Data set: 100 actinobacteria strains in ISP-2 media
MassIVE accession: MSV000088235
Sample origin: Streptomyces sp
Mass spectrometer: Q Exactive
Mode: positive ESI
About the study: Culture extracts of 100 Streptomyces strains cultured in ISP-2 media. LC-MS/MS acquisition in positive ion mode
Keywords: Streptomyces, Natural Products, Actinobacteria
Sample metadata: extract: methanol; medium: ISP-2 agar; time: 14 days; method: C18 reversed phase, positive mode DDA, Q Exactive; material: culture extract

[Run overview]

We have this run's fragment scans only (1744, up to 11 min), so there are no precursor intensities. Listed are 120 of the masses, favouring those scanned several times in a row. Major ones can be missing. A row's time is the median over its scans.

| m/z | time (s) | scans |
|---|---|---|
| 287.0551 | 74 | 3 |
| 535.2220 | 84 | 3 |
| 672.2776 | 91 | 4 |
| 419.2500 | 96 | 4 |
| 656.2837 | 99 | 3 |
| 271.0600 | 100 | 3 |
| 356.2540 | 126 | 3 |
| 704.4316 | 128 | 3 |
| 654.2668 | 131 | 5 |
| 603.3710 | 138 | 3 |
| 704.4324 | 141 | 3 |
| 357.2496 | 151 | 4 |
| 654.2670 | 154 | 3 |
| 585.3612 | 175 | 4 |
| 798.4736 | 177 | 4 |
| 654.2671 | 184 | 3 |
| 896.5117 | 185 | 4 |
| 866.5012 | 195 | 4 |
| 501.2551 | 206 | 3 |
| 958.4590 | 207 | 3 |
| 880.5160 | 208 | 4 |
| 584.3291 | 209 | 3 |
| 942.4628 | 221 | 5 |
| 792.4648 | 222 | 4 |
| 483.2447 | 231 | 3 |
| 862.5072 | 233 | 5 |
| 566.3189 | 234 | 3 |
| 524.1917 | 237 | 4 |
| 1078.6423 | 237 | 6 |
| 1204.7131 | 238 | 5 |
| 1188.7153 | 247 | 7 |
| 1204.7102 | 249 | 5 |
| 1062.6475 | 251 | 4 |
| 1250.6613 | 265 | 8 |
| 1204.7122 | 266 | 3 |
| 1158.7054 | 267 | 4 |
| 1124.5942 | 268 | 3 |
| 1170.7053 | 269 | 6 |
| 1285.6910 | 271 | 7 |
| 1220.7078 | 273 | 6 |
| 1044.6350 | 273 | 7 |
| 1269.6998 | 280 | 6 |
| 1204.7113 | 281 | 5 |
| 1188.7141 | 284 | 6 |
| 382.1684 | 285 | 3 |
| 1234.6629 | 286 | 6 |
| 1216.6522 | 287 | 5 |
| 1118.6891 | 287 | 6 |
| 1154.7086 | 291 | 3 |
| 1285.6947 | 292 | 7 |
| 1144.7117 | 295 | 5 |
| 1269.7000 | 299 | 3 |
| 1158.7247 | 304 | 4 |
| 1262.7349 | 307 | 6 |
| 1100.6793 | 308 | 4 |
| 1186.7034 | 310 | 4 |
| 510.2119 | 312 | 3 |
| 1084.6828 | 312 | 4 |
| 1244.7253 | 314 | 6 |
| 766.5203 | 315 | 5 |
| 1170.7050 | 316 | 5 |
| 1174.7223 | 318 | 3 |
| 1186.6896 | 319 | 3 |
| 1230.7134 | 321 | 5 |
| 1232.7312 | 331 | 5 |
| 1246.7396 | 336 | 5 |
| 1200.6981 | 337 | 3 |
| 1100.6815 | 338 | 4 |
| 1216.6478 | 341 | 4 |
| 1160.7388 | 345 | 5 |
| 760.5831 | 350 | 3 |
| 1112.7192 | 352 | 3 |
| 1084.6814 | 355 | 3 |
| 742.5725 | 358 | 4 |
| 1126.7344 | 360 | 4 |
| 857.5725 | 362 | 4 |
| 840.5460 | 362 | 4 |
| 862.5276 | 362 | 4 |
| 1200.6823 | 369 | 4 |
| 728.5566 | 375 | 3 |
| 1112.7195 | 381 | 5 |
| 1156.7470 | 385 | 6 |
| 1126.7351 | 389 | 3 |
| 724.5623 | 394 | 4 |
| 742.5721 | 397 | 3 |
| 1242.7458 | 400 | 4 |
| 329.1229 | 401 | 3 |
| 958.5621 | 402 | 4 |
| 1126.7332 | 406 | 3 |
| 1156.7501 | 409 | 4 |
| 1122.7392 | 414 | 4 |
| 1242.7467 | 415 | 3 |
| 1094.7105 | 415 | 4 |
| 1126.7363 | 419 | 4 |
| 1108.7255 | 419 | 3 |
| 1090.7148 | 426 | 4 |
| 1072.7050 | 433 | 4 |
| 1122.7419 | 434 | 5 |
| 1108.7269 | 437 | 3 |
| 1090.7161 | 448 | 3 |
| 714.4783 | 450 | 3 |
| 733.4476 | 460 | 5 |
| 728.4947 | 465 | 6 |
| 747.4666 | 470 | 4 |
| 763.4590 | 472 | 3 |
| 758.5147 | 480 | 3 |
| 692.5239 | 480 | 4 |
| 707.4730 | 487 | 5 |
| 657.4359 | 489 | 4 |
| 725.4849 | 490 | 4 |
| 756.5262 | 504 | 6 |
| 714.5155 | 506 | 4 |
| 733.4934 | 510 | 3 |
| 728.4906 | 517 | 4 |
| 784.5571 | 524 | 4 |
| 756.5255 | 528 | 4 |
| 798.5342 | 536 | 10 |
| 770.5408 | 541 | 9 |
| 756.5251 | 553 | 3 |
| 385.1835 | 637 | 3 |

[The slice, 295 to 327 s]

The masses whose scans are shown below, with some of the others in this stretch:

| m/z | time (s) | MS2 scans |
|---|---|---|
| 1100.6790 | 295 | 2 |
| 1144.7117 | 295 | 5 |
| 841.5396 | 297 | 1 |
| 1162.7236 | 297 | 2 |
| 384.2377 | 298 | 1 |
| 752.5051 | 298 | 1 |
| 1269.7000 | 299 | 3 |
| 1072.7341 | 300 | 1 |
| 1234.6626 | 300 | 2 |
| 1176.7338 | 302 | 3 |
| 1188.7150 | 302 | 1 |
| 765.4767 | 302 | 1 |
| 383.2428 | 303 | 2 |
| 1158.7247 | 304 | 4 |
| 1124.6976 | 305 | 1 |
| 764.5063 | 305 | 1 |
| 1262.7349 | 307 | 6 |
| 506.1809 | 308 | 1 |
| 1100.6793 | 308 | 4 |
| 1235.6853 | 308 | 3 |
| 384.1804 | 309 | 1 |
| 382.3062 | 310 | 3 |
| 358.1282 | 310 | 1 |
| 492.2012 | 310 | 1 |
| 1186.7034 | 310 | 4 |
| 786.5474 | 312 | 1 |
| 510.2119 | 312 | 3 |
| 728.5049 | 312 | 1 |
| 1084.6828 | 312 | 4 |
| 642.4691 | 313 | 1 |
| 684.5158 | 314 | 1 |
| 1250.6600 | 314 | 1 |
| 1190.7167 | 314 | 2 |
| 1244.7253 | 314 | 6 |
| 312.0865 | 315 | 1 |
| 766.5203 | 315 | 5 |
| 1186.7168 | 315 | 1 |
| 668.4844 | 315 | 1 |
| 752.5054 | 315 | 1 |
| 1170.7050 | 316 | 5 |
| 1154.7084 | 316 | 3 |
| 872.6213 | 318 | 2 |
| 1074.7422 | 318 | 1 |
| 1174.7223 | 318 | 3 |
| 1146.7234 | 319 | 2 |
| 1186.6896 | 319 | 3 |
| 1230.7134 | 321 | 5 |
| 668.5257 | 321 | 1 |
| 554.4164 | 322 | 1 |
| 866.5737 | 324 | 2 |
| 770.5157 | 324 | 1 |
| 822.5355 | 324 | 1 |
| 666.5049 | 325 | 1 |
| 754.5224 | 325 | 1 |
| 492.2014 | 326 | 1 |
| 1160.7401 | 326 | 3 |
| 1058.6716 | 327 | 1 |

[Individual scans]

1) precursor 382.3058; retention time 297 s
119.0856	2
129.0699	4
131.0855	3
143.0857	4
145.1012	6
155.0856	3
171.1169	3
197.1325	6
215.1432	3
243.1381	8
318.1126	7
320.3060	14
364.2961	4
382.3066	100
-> Losses from the precursor: H2O to 364.2961. Fragments with one fitting formula: 171.1169 C13H15+, 155.0856 C12H11+, 145.1012 C11H13+, 143.0857 C11H11+, 131.0855 C10H11+, 129.0699 C10H9+, 119.0856 C9H11+. No formula scored well. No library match.

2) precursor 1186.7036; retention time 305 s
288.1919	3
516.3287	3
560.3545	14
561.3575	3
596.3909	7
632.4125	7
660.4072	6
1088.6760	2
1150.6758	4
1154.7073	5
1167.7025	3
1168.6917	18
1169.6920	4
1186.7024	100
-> Losses from the precursor: H2O to 1168.6917. No formula scored well. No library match.

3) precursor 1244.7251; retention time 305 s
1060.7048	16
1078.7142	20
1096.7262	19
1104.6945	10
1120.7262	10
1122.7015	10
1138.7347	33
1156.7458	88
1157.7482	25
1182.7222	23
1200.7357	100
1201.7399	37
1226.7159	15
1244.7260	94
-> Losses from the precursor: H2O to 1226.7159, CO2 to 1200.7357. No formula scored well. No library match.

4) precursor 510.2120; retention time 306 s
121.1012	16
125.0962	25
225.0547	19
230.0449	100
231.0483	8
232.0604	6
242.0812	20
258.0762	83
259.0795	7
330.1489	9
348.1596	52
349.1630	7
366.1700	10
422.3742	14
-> Likely Hygrocin D, CCC1C=CC(O)C(C)OC(=O)C(C)=CC2C(=O)NC3=CC(=O)c4c(cc(C)c(O)c4C(=O)CC1)C32O or a close isomer (C28H31NO8, [M+H]+). Estimated probability 0.76.
Peaks:
  121.1012 C9H13+
  125.0962 C8H13O+
  225.0547 C14H9O3+
  230.0449 C12H8NO4+
  232.0604 C12H10NO4+
  242.0812 C14H12NO3+
  258.0762 C14H12NO4+
  330.1489 C22H20NO2+
  348.1596 C22H22NO3+
  366.1700 C22H24NO4+

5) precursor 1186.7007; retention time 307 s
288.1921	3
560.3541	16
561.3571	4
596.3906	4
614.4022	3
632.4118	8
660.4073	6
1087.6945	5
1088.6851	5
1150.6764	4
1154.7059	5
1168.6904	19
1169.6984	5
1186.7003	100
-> Losses from the precursor: H2O to 1168.6904. No formula scored well. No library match.

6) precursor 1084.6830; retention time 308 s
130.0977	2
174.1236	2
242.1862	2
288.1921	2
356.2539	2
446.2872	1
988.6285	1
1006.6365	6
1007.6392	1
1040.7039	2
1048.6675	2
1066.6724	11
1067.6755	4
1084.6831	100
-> Losses from the precursor: H2O to 1066.6724, C6H6 to 1006.6365. Fragments with one fitting formula: 174.1236 C7H16N3O2+, 130.0977 C5H12N3O+. No formula scored well. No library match.

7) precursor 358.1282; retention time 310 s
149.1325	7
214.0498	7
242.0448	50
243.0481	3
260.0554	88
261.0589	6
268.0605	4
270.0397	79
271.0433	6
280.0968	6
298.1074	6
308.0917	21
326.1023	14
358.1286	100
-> Ion C19H20NO6+, likely [M+H]+ of C19H19NO6; structure open. Estimated probability 0.75.
Peaks:
  214.0498 C12H8NO3+
  242.0448 C13H8NO4+
  260.0554 C13H10NO5+ (loss of C6H10O)
  268.0605 C15H10NO4+ (loss of C4H10O2)
  270.0397 C14H8NO5+ (loss of C5H12O)
  280.0968 C17H14NO3+ (loss of C2H6O3)
  298.1074 C17H16NO4+ (loss of C2H4O2)
  308.0917 C18H14NO4+
  326.1023 C18H16NO5+ (loss of CH4O)
  358.1286 C19H20NO6+ precursor

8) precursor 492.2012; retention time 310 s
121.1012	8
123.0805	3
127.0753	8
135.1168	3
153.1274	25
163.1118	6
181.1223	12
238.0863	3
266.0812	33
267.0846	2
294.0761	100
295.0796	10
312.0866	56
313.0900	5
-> Elutes with scan 4, and together they fit one molecule, C28H31NO8, as [M+H]+ there and [M+H-H2O]+ here. So this ion is probably C28H30NO7+.
Peaks:
  121.1012 C9H13+
  127.0753 C7H11O2+
  153.1274 C10H17O+
  163.1118 C11H15O+
  181.1223 C11H17O2+
  266.0812 C16H12NO3+
  294.0761 C17H12NO4+
  312.0866 C17H14NO5+

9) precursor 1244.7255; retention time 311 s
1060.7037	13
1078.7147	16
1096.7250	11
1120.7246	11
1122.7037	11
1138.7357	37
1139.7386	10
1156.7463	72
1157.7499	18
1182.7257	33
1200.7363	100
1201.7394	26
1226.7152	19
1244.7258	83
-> Losses from the precursor: H2O to 1226.7152, CO2 to 1200.7363. No formula scored well. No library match.

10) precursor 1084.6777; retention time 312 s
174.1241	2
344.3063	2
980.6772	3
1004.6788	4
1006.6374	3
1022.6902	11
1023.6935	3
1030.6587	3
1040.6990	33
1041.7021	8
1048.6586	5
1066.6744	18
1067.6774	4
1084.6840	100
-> Losses from the precursor: 2 H2O to 1048.6586. No formula scored well. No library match.

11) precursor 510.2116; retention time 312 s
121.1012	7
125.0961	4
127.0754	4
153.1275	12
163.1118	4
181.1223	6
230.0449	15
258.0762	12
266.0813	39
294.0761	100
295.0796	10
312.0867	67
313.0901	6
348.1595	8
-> Ion C28H32NO8+, likely [M+H]+ of C28H31NO8; structure open. Estimated probability 0.85.
Peaks:
  121.1012 C9H13+
  153.1275 C10H17O+
  181.1223 C11H17O2+
  230.0449 C12H8NO4+
  258.0762 C14H12NO4+
  266.0813 C16H12NO3+
  294.0761 C17H12NO4+
  312.0867 C17H14NO5+
  348.1595 C22H22NO3+

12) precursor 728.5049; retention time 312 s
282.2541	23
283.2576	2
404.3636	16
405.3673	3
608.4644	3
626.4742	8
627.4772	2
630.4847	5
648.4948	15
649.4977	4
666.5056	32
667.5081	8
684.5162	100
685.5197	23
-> Losses from the precursor: CO2 to 684.5162. Formula candidates: C38H70N3O10+, score 0.19. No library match.

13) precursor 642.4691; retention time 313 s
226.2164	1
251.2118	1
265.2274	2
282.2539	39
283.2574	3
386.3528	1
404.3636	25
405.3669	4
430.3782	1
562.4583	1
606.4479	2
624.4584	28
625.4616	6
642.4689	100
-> Best ion formula, uncertain: C34H64N3O8+. Estimated probability 0.53.
Peaks:
  265.2274 C16H29N2O+
  282.2539 C16H32N3O+
  404.3636 C25H46N3O+
  606.4479 C34H60N3O6+ (loss of 2 H2O)
  624.4584 C34H62N3O7+ (loss of H2O)
  642.4689 C34H64N3O8+ precursor

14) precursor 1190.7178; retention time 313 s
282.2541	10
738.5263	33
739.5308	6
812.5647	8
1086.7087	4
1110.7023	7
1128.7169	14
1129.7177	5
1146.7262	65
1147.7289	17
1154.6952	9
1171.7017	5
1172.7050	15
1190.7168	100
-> Losses from the precursor: H2O to 1172.7050, 2 H2O to 1154.6952, CO2 to 1146.7262. No formula scored well. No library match.

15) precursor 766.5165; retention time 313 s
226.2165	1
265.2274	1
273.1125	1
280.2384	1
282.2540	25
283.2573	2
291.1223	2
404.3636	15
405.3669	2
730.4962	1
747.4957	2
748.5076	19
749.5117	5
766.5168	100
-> Best ion formula, uncertain: C36H72N5O12+. Another ion of the same compound would help confirm this. Estimated probability 0.54.
Peaks:
  226.2165 C14H28NO+
  265.2274 C16H29N2O+
  280.2384 C16H30N3O+
  282.2540 C16H32N3O+
  291.1223 C16H19O5+
  404.3636 C25H46N3O+
  730.4962 C36H68N5O10+ (loss of 2 H2O)
  748.5076 C36H70N5O11+ (loss of H2O)
  766.5168 C36H72N5O12+ precursor

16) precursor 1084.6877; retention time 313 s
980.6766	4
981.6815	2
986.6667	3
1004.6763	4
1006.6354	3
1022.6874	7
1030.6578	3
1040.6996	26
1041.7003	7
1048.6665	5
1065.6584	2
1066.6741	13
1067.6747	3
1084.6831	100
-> Best ion formula, uncertain: C56H98N3O17+. Another ion of the same compound would help confirm this. Estimated probability 0.60.
Peaks:
  980.6766 C53H94N3O13+
  986.6667 C55H92N3O12+
  1004.6763 C55H94N3O13+ (loss of CH4O4)
  1006.6354 C54H90N2O15+•
  1022.6874 C55H96N3O14+ (loss of CH2O3)
  1030.6578 C56H92N3O14+ (loss of 3 H2O)
  1040.6996 C55H98N3O15+ (loss of CO2)
  1048.6665 C56H94N3O15+ (loss of 2 H2O)
  1084.6831 C56H98N3O17+ precursor

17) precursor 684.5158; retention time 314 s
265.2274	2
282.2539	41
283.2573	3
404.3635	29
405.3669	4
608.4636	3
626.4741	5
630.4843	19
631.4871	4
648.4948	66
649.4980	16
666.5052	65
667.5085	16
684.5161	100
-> Losses from the precursor: H2O to 666.5052, 2 H2O to 648.4948, 3 H2O to 630.4843. No formula scored well. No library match.

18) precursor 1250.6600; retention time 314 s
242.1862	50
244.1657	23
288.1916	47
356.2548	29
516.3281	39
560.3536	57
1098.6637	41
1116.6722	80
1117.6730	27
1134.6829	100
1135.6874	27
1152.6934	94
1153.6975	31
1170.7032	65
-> Losses from the precursor: SO3 to 1170.7032. No formula scored well. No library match.

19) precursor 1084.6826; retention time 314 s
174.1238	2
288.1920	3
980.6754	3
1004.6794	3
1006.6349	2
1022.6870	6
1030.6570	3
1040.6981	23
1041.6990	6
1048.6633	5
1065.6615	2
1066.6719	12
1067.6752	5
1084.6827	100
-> Losses from the precursor: H2O to 1066.6719, 2 H2O to 1048.6633, C6H6 to 1006.6349. Fragments with one fitting formula: 174.1238 C7H16N3O2+. No formula scored well. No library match.

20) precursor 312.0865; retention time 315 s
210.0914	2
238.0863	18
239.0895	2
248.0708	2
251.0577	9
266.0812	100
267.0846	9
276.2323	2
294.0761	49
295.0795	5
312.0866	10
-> The ion is C17H14NO5+. Estimated probability 1.00.
Peaks:
  238.0863 C15H12NO2+ (loss of C2H2O3)
  266.0812 C16H12NO3+ (loss of CH2O2)
  294.0761 C17H12NO4+ (loss of H2O)
  312.0866 C17H14NO5+ precursor

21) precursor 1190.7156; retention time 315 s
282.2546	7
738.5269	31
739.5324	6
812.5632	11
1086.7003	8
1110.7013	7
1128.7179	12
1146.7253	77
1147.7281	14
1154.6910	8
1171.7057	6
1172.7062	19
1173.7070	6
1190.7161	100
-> Losses from the precursor: H2O to 1172.7062, CO2 to 1146.7253. No formula scored well. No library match.

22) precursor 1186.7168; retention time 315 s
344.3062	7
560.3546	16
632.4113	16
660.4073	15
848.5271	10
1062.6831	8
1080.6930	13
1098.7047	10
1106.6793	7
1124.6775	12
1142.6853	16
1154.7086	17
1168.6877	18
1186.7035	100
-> No formula scored well. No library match.

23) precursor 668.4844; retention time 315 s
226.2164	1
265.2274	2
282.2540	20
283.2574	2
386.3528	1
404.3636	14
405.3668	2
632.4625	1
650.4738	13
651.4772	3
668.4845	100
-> Ion C36H66N3O8+; neutral C36H65N3O8, RDBE 6; structure open.
Peaks:
  226.2164 C14H28NO+
  265.2274 C16H29N2O+
  282.2540 C16H32N3O+
  404.3636 C25H46N3O+
  632.4625 C36H62N3O6+ (loss of 2 H2O)
  650.4738 C36H64N3O7+ (loss of H2O)
  668.4845 C36H66N3O8+ precursor

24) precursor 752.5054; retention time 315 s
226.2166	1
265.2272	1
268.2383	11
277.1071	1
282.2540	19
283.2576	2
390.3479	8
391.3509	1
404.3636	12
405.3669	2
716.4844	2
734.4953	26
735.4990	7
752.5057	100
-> Losses from the precursor: H2O to 734.4953. No formula scored well. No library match.

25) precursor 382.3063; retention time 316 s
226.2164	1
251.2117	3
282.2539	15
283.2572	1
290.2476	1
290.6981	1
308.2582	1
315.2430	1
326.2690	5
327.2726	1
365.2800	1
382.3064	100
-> Ion C21H40N3O3+, likely [M+H]+ of C21H39N3O3; structure open. Estimated probability 0.87.
Peaks:
  226.2164 C14H28NO+
  251.2117 C15H27N2O+
  282.2539 C16H32N3O+
  290.2476 C19H32NO+ (loss of C2H8N2O2)
  308.2582 C19H34NO2+ (loss of C2H6N2O)
  315.2430 C20H31N2O+
  326.2690 C19H36NO3+ (loss of C2H4N2)
  365.2800 C21H37N2O3+ (loss of NH3)
  382.3064 C21H40N3O3+ precursor

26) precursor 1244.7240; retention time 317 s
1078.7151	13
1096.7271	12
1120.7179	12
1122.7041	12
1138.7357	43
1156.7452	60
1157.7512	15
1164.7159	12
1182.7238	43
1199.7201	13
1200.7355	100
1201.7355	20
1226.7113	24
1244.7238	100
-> Losses from the precursor: H2O to 1226.7113, CO2 to 1200.7355. No formula scored well. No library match.

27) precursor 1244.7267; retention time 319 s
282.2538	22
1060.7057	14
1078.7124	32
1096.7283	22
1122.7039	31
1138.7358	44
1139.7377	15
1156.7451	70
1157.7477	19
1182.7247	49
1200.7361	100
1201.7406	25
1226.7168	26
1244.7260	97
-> Losses from the precursor: H2O to 1226.7168, CO2 to 1200.7361. No formula scored well. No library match.

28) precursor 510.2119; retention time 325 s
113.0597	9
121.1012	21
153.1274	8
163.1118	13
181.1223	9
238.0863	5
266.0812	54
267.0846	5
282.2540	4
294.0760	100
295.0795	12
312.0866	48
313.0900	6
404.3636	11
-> Ion C28H32NO8+, likely [M+H]+ of C28H31NO8; structure open. Estimated probability 0.85.
Peaks:
  113.0597 C6H9O2+
  121.1012 C9H13+
  153.1274 C10H17O+
  163.1118 C11H15O+
  181.1223 C11H17O2+
  238.0863 C15H12NO2+
  266.0812 C16H12NO3+
  294.0760 C17H12NO4+
  312.0866 C17H14NO5+

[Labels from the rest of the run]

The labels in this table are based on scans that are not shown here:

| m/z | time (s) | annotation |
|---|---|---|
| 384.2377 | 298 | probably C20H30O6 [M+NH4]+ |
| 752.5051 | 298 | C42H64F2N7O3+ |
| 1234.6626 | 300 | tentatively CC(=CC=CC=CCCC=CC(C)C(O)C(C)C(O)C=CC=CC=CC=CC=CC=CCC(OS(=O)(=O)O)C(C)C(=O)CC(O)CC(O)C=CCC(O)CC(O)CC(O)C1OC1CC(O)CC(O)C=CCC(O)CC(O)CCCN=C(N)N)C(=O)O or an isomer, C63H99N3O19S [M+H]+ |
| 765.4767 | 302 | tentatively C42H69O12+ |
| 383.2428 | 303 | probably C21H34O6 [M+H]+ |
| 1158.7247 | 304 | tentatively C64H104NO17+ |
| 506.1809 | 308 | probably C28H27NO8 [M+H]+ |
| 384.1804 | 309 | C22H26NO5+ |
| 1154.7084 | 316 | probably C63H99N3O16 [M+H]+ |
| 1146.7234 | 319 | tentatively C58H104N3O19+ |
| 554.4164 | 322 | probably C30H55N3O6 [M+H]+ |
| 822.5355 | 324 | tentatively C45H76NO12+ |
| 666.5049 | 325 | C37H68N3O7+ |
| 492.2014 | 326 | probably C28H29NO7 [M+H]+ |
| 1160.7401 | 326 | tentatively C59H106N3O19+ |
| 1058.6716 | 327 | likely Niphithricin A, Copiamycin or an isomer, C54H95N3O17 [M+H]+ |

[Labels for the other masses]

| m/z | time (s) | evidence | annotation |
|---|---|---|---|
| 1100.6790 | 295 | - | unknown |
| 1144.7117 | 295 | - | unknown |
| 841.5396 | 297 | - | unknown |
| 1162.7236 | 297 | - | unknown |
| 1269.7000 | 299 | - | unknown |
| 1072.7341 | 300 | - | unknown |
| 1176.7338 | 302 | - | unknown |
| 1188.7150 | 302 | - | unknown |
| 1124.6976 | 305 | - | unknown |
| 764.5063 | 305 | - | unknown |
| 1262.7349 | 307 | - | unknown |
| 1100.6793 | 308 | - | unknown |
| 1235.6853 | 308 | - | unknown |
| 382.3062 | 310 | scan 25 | probably C21H39N3O3 [M+H]+ |
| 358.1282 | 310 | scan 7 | probably C19H19NO6 [M+H]+ |
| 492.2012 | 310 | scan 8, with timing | probably [M+H-H2O]+ of the molecule that gives 510.2119 (likely Hygrocin D or an isomer) |
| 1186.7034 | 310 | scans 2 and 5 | unknown |
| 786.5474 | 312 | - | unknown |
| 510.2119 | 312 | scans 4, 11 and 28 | likely Hygrocin D or an isomer, C28H31NO8 [M+H]+ |
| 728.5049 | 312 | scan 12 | unknown |
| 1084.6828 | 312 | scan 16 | tentatively C56H98N3O17+ |
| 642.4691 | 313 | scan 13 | tentatively C34H64N3O8+ |
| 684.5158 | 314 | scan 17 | unknown |
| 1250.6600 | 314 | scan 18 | unknown |
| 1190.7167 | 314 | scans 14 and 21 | unknown |
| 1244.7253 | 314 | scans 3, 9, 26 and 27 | unknown |
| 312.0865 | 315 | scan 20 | C17H14NO5+ |
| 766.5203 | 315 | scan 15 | tentatively C36H72N5O12+ |
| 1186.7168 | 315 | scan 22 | unknown |
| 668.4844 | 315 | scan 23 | C36H66N3O8+ |
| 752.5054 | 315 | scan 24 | unknown |
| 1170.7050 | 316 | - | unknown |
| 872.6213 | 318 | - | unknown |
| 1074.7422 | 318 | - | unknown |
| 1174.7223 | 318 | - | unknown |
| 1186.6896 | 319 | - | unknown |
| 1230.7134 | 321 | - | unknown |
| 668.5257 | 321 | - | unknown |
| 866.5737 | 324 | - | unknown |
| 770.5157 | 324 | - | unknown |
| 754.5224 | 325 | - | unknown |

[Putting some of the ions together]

- At 312 s, 2 masses probably come from one molecule, likely Hygrocin D or an isomer (C28H31NO8): 510.2119 [M+H]+ and 492.2012 [M+H-H2O]+.